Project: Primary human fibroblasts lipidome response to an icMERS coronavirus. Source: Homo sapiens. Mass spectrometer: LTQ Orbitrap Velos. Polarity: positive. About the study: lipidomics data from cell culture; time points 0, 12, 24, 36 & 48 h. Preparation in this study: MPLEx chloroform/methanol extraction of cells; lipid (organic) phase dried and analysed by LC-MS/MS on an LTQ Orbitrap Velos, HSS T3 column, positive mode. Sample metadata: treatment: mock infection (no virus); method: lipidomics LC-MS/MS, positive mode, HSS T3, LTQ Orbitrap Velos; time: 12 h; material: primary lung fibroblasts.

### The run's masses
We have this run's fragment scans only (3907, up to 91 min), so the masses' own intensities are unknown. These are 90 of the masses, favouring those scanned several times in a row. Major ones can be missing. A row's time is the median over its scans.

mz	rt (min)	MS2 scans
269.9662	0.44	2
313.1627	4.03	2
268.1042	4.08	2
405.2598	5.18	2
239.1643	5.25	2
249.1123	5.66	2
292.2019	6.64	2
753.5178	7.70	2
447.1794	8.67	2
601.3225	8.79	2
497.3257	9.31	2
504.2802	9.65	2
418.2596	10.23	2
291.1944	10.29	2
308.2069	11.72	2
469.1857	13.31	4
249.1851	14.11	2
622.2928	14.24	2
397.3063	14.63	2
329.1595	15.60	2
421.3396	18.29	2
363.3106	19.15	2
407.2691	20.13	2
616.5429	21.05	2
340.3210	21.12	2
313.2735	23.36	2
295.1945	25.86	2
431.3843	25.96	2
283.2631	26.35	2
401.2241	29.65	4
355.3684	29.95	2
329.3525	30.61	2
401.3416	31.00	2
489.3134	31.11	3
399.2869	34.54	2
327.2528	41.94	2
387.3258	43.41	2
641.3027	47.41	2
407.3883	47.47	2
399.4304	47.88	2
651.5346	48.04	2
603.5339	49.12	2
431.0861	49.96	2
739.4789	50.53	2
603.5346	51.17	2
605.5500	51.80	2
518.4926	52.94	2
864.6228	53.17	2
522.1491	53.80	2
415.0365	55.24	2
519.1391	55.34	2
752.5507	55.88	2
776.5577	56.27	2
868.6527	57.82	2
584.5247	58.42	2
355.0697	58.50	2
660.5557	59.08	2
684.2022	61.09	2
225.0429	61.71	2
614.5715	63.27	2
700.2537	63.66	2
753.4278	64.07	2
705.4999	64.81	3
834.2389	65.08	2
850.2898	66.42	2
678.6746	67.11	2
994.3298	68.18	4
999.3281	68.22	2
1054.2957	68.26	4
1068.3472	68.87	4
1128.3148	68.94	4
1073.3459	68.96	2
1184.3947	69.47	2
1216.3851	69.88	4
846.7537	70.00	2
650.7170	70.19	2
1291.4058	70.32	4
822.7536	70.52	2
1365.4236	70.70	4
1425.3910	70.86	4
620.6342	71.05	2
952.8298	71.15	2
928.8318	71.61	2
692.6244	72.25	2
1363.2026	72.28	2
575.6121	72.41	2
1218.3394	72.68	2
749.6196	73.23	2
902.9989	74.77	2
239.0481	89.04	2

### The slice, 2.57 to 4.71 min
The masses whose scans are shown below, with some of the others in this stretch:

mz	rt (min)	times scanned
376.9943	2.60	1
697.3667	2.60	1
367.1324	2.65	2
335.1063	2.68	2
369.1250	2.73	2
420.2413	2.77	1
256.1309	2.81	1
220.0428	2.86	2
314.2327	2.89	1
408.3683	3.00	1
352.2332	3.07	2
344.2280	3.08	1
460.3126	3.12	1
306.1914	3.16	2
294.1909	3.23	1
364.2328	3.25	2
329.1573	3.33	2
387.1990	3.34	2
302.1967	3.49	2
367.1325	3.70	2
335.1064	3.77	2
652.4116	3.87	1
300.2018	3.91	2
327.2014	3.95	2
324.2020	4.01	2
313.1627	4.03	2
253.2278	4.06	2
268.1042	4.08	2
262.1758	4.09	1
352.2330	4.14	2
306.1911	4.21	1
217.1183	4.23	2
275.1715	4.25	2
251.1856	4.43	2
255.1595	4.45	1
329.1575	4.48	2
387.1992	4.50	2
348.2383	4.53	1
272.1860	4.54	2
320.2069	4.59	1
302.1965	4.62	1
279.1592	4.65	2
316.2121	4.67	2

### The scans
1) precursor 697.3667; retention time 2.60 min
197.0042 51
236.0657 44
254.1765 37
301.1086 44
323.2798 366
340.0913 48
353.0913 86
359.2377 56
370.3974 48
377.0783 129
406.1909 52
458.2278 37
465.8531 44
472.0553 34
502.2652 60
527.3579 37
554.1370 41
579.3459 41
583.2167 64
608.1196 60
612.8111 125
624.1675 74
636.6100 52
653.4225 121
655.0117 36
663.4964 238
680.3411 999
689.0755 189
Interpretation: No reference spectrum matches. Formula candidates: C33H53N4O12+ 0.15. Losses from the precursor: NH3 to 680.3411.

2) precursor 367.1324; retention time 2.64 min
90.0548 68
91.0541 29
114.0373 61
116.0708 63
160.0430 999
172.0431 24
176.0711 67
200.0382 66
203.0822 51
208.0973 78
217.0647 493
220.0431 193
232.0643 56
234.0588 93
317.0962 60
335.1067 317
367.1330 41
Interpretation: [M+H]+ of C17H22N2O5S, probably COC(=O)C(NC(=O)Cc1ccccc1)C1NC(C(=O)O)C(C)(C)S1. Estimated probability 0.72. Likely class: Carboxylic acids and derivatives.
Chance of each structure for C17H22N2O5S [M+H]+: COC(=O)C(NC(=O)Cc1ccccc1)C1NC(C(=O)O)C(C)(C)S1, p=72% | none of these, p=28%
Peak formulas, by exact mass: 90.0548 = C3H8NO2+ | 114.0373 = C5H8NS+ | 116.0708 = C5H10NO2+ | 160.0430 = C6H10NO2S+ (*C1NC(C(=O)O)C(C)(C)S1) | 176.0711 = C10H10NO2+ | 200.0382 = C8H10NO3S+ | 203.0822 = C11H11N2O2+ | 208.0973 = C11H14NO3+ (*C(NC(=O)Cc1ccccc1)C(=O)OC) | 220.0431 = C11H10NO2S+ | 232.0643 = C9H14NO4S+ (*C(C(=O)OC)C1NC(C(=O)O)C(C)(C)S1) | 234.0588 = C12H12NO2S+ | 317.0962 = C16H17N2O3S+ | 335.1067 = C16H19N2O4S+ (loss of CH4O) | 367.1330 = C17H23N2O5S+ precursor

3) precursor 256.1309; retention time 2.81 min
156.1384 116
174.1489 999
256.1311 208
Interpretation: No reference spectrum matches. Formula candidates: C11H23KNO3+ 0.10. Small ions: 174.1489 C9H20NO2+, 156.1384 C9H18NO+.

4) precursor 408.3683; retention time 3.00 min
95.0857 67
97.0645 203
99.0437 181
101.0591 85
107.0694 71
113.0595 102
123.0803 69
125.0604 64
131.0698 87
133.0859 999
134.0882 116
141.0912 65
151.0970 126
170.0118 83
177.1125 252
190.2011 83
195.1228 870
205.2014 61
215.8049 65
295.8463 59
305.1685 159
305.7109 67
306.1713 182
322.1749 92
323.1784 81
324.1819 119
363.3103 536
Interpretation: Best ion formula, uncertain: C22H50NO5+. Estimated probability 0.58.
Chance of each structure for C22H46O5 [M+NH4]+: 2-[2-[2-(2-tetradecoxyethoxy)ethoxy]ethoxy]ethanol, CCCCCCCCCCCCCCOCCOCCOCCOCCO, p=38% | none of these, p=62%
Peak formulas, by exact mass: 95.0857 = C7H11+ | 97.0645 = C6H9O+ | 99.0437 = C5H7O2+ | 101.0591 = C5H9O2+ | 107.0694 = C4H11O3+ | 113.0595 = C6H9O2+ | 123.0803 = C8H11O+ | 125.0604 = C7H9O2+ | 131.0698 = C6H11O3+ | 141.0912 = C8H13O2+ | 151.0970 = C6H15O4+ | 195.1228 = C8H19O5+ | 363.3103 = C20H43O5+ (loss of C2H7N)

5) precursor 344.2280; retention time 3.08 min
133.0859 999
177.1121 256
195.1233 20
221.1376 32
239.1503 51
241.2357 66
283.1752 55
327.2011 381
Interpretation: [M+NH4]+ of C14H30O8, probably heptaethylene glycol, OCCOCCOCCOCCOCCOCCOCCO. Estimated probability 0.79. Likely class: Organooxygen compounds.
Chance of each structure for C14H30O8 [M+NH4]+: heptaethylene glycol, OCCOCCOCCOCCOCCOCCOCCO, p=79% | none of these, p=21%
Peak formulas, by exact mass: 133.0859 = C6H13O3+ (*CCOCCOCCO) | 177.1121 = C8H17O4+ (*CCOCCOCCOCCO) | 283.1752 = C12H27O7+ (*OCCOCCOCCOCCOCCOCCO) | 327.2011 = C14H31O8+ (loss of NH3)

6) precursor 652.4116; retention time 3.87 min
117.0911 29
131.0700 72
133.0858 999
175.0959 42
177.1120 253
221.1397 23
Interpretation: [M+NH4]+ of C28H58O15, probably HO-PEG14-OH, OCCOCCOCCOCCOCCOCCOCCOCCOCCOCCOCCOCCOCCOCCO. Estimated probability 0.82. Likely class: Organooxygen compounds.
Chance of each structure for C28H58O15 [M+NH4]+: HO-PEG14-OH, OCCOCCOCCOCCOCCOCCOCCOCCOCCOCCOCCOCCOCCOCCO, p=82% | none of these, p=18%
Peak formulas, by exact mass: 131.0700 = C6H11O3+ | 133.0858 = C6H13O3+ (*CCOCCOCCO) | 175.0959 = C8H15O4+ | 177.1120 = C8H17O4+ (*CCOCCOCCOCCO)

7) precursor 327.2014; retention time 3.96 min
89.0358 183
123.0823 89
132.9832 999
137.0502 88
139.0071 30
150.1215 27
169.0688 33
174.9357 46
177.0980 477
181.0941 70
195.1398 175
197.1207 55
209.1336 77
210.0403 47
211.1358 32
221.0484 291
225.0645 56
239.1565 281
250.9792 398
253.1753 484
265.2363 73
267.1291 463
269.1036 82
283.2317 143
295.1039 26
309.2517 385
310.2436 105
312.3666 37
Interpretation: Best ion formula, uncertain: C14H31O8+. This scan alone may not settle the call. Much of the strong signal is not assigned to this ion.

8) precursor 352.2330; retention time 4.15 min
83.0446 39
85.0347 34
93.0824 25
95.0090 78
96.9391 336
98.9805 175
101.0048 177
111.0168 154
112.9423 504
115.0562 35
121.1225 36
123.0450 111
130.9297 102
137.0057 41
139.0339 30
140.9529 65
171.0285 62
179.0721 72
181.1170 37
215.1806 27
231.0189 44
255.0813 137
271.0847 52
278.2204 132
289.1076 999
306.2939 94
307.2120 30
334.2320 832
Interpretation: Composition C16H34NO7+; not identified further. This scan alone may not settle the call. Much of the strong signal is not assigned to this ion.

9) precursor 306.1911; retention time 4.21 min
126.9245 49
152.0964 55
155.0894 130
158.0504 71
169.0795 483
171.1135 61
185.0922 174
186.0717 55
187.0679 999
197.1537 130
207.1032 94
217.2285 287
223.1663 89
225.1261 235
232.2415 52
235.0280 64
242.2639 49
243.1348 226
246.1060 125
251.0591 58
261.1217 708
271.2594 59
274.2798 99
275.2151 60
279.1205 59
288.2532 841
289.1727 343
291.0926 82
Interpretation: Best ion formula, uncertain: C14H28NO6+. This spectrum alone may not be enough to confirm it. Much of the strong signal is not assigned to this ion.

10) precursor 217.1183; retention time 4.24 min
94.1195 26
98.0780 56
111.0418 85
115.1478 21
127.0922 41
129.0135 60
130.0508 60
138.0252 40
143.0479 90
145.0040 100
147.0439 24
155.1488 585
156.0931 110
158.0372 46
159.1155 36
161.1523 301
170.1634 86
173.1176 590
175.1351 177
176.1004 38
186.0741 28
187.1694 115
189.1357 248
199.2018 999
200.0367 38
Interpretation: Best ion formula, uncertain: C9H17N2O4+. This scan alone may not settle the call. Much of the strong signal is not assigned to this ion.

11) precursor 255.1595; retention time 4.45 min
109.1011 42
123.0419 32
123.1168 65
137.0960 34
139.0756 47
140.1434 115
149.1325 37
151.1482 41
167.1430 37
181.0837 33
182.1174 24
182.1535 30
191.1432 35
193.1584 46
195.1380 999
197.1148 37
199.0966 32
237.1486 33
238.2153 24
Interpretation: Ion C14H23O4+, likely [M+H]+ of C14H22O4; structure open. Estimated probability 0.88.
Peak formulas, by exact mass: 109.1011 = C8H13+ | 123.1168 = C9H15+ | 139.0756 = C8H11O2+ | 151.1482 = C11H19+ | 193.1584 = C13H21O+ (loss of CH2O3) | 195.1380 = C12H19O2+ (loss of C2H4O2)

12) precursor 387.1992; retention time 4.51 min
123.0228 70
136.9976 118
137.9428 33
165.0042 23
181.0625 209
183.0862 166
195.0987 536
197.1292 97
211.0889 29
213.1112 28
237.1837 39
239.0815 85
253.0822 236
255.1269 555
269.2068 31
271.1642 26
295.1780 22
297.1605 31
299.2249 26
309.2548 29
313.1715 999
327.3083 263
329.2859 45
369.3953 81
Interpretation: Best ion formula, uncertain: C17H32NaO8+. This scan alone may not settle the call. Much of the strong signal is not assigned to this ion.

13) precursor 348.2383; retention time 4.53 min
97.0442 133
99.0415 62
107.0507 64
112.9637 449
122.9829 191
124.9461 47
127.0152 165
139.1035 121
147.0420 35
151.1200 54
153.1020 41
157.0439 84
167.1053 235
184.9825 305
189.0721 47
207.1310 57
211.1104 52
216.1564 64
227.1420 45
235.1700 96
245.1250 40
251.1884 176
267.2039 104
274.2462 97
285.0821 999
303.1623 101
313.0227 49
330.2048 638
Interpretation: Best ion formula, uncertain: C17H34NO6+. This scan alone may not settle the call. Much of the strong signal is not assigned to this ion.

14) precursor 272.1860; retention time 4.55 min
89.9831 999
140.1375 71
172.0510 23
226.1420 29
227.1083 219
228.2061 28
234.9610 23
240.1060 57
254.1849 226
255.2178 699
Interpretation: Best ion formula, uncertain: C14H26NO4+. This scan alone may not settle the call. Much of the strong signal is not assigned to this ion.

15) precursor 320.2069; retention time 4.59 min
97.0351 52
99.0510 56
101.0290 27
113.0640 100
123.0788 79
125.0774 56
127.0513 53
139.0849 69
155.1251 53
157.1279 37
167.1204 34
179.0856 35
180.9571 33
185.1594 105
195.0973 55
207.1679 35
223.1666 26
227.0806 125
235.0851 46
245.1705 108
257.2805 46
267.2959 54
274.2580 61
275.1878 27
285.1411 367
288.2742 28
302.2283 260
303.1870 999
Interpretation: Best ion formula, uncertain: C15H30NO6+. This scan alone may not settle the call. Much of the strong signal is not assigned to this ion.

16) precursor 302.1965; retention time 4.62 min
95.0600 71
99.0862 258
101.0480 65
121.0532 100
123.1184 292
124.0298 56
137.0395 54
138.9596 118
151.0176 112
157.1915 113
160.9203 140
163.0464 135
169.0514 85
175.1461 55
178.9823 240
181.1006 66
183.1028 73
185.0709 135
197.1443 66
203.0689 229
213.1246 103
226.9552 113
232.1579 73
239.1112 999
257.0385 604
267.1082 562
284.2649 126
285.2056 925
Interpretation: Best ion formula, uncertain: C15H28NO5+. This scan alone may not settle the call. Much of the strong signal is not assigned to this ion.

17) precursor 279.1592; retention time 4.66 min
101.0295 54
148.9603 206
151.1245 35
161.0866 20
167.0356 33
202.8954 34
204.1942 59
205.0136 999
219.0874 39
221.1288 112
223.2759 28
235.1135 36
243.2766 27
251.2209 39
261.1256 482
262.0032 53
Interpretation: Composition C16H23O4+; not identified further. This scan alone may not settle the call. Much of the strong signal is not assigned to this ion.

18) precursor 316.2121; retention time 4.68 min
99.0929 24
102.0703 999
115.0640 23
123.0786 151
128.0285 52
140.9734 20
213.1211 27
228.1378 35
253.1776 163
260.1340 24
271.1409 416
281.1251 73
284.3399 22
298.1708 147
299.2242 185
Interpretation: Composition C16H30NO5+; not identified further. This scan alone may not settle the call. Much of the strong signal is not assigned to this ion.

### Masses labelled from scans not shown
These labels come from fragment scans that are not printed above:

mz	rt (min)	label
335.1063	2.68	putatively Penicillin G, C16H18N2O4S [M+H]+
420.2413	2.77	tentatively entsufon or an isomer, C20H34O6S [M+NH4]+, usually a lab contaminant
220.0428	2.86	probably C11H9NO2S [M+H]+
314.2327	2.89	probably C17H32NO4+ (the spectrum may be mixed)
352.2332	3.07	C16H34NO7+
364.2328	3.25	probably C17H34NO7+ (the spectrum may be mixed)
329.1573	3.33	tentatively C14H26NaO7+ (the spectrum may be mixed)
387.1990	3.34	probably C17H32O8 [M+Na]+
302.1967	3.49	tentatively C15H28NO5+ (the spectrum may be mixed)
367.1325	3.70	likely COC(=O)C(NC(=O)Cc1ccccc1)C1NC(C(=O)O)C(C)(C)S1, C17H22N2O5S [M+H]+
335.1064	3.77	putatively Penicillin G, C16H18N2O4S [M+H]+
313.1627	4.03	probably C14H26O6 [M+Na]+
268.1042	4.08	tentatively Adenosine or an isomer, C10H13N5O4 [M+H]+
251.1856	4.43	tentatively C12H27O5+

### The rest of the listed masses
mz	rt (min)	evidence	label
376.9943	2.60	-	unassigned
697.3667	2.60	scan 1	unassigned
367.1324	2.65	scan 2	likely COC(=O)C(NC(=O)Cc1ccccc1)C1NC(C(=O)O)C(C)(C)S1, C17H22N2O5S [M+H]+
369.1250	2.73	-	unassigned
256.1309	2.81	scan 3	unassigned
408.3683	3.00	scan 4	tentatively C22H50NO5+
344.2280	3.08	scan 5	likely heptaethylene glycol, C14H30O8 [M+NH4]+, usually a lab contaminant
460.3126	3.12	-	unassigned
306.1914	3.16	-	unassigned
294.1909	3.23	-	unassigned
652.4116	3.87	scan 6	likely HO-PEG14-OH, C28H58O15 [M+NH4]+, usually a lab contaminant
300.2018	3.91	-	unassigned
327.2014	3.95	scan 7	tentatively C14H31O8+ (the spectrum may be mixed)
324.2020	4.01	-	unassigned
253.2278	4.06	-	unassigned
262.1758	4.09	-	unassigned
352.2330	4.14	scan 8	probably C16H34NO7+ (the spectrum may be mixed)
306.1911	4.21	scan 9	tentatively C14H28NO6+ (the spectrum may be mixed)
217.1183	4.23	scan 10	tentatively C9H17N2O4+ (the spectrum may be mixed)
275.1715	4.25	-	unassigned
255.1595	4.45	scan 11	probably C14H22O4 [M+H]+
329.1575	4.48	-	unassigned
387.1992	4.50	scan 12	tentatively C17H32NaO8+ (the spectrum may be mixed)
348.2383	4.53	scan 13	tentatively C17H34NO6+ (the spectrum may be mixed)
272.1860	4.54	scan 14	tentatively C14H26NO4+ (the spectrum may be mixed)
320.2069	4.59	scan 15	tentatively C15H30NO6+ (the spectrum may be mixed)
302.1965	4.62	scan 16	tentatively C15H28NO5+ (the spectrum may be mixed)
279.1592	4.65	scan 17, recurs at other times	probably C16H23O4+ (the spectrum may be mixed) (perhaps background, or a peak's tail)
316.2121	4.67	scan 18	probably C16H30NO5+ (the spectrum may be mixed)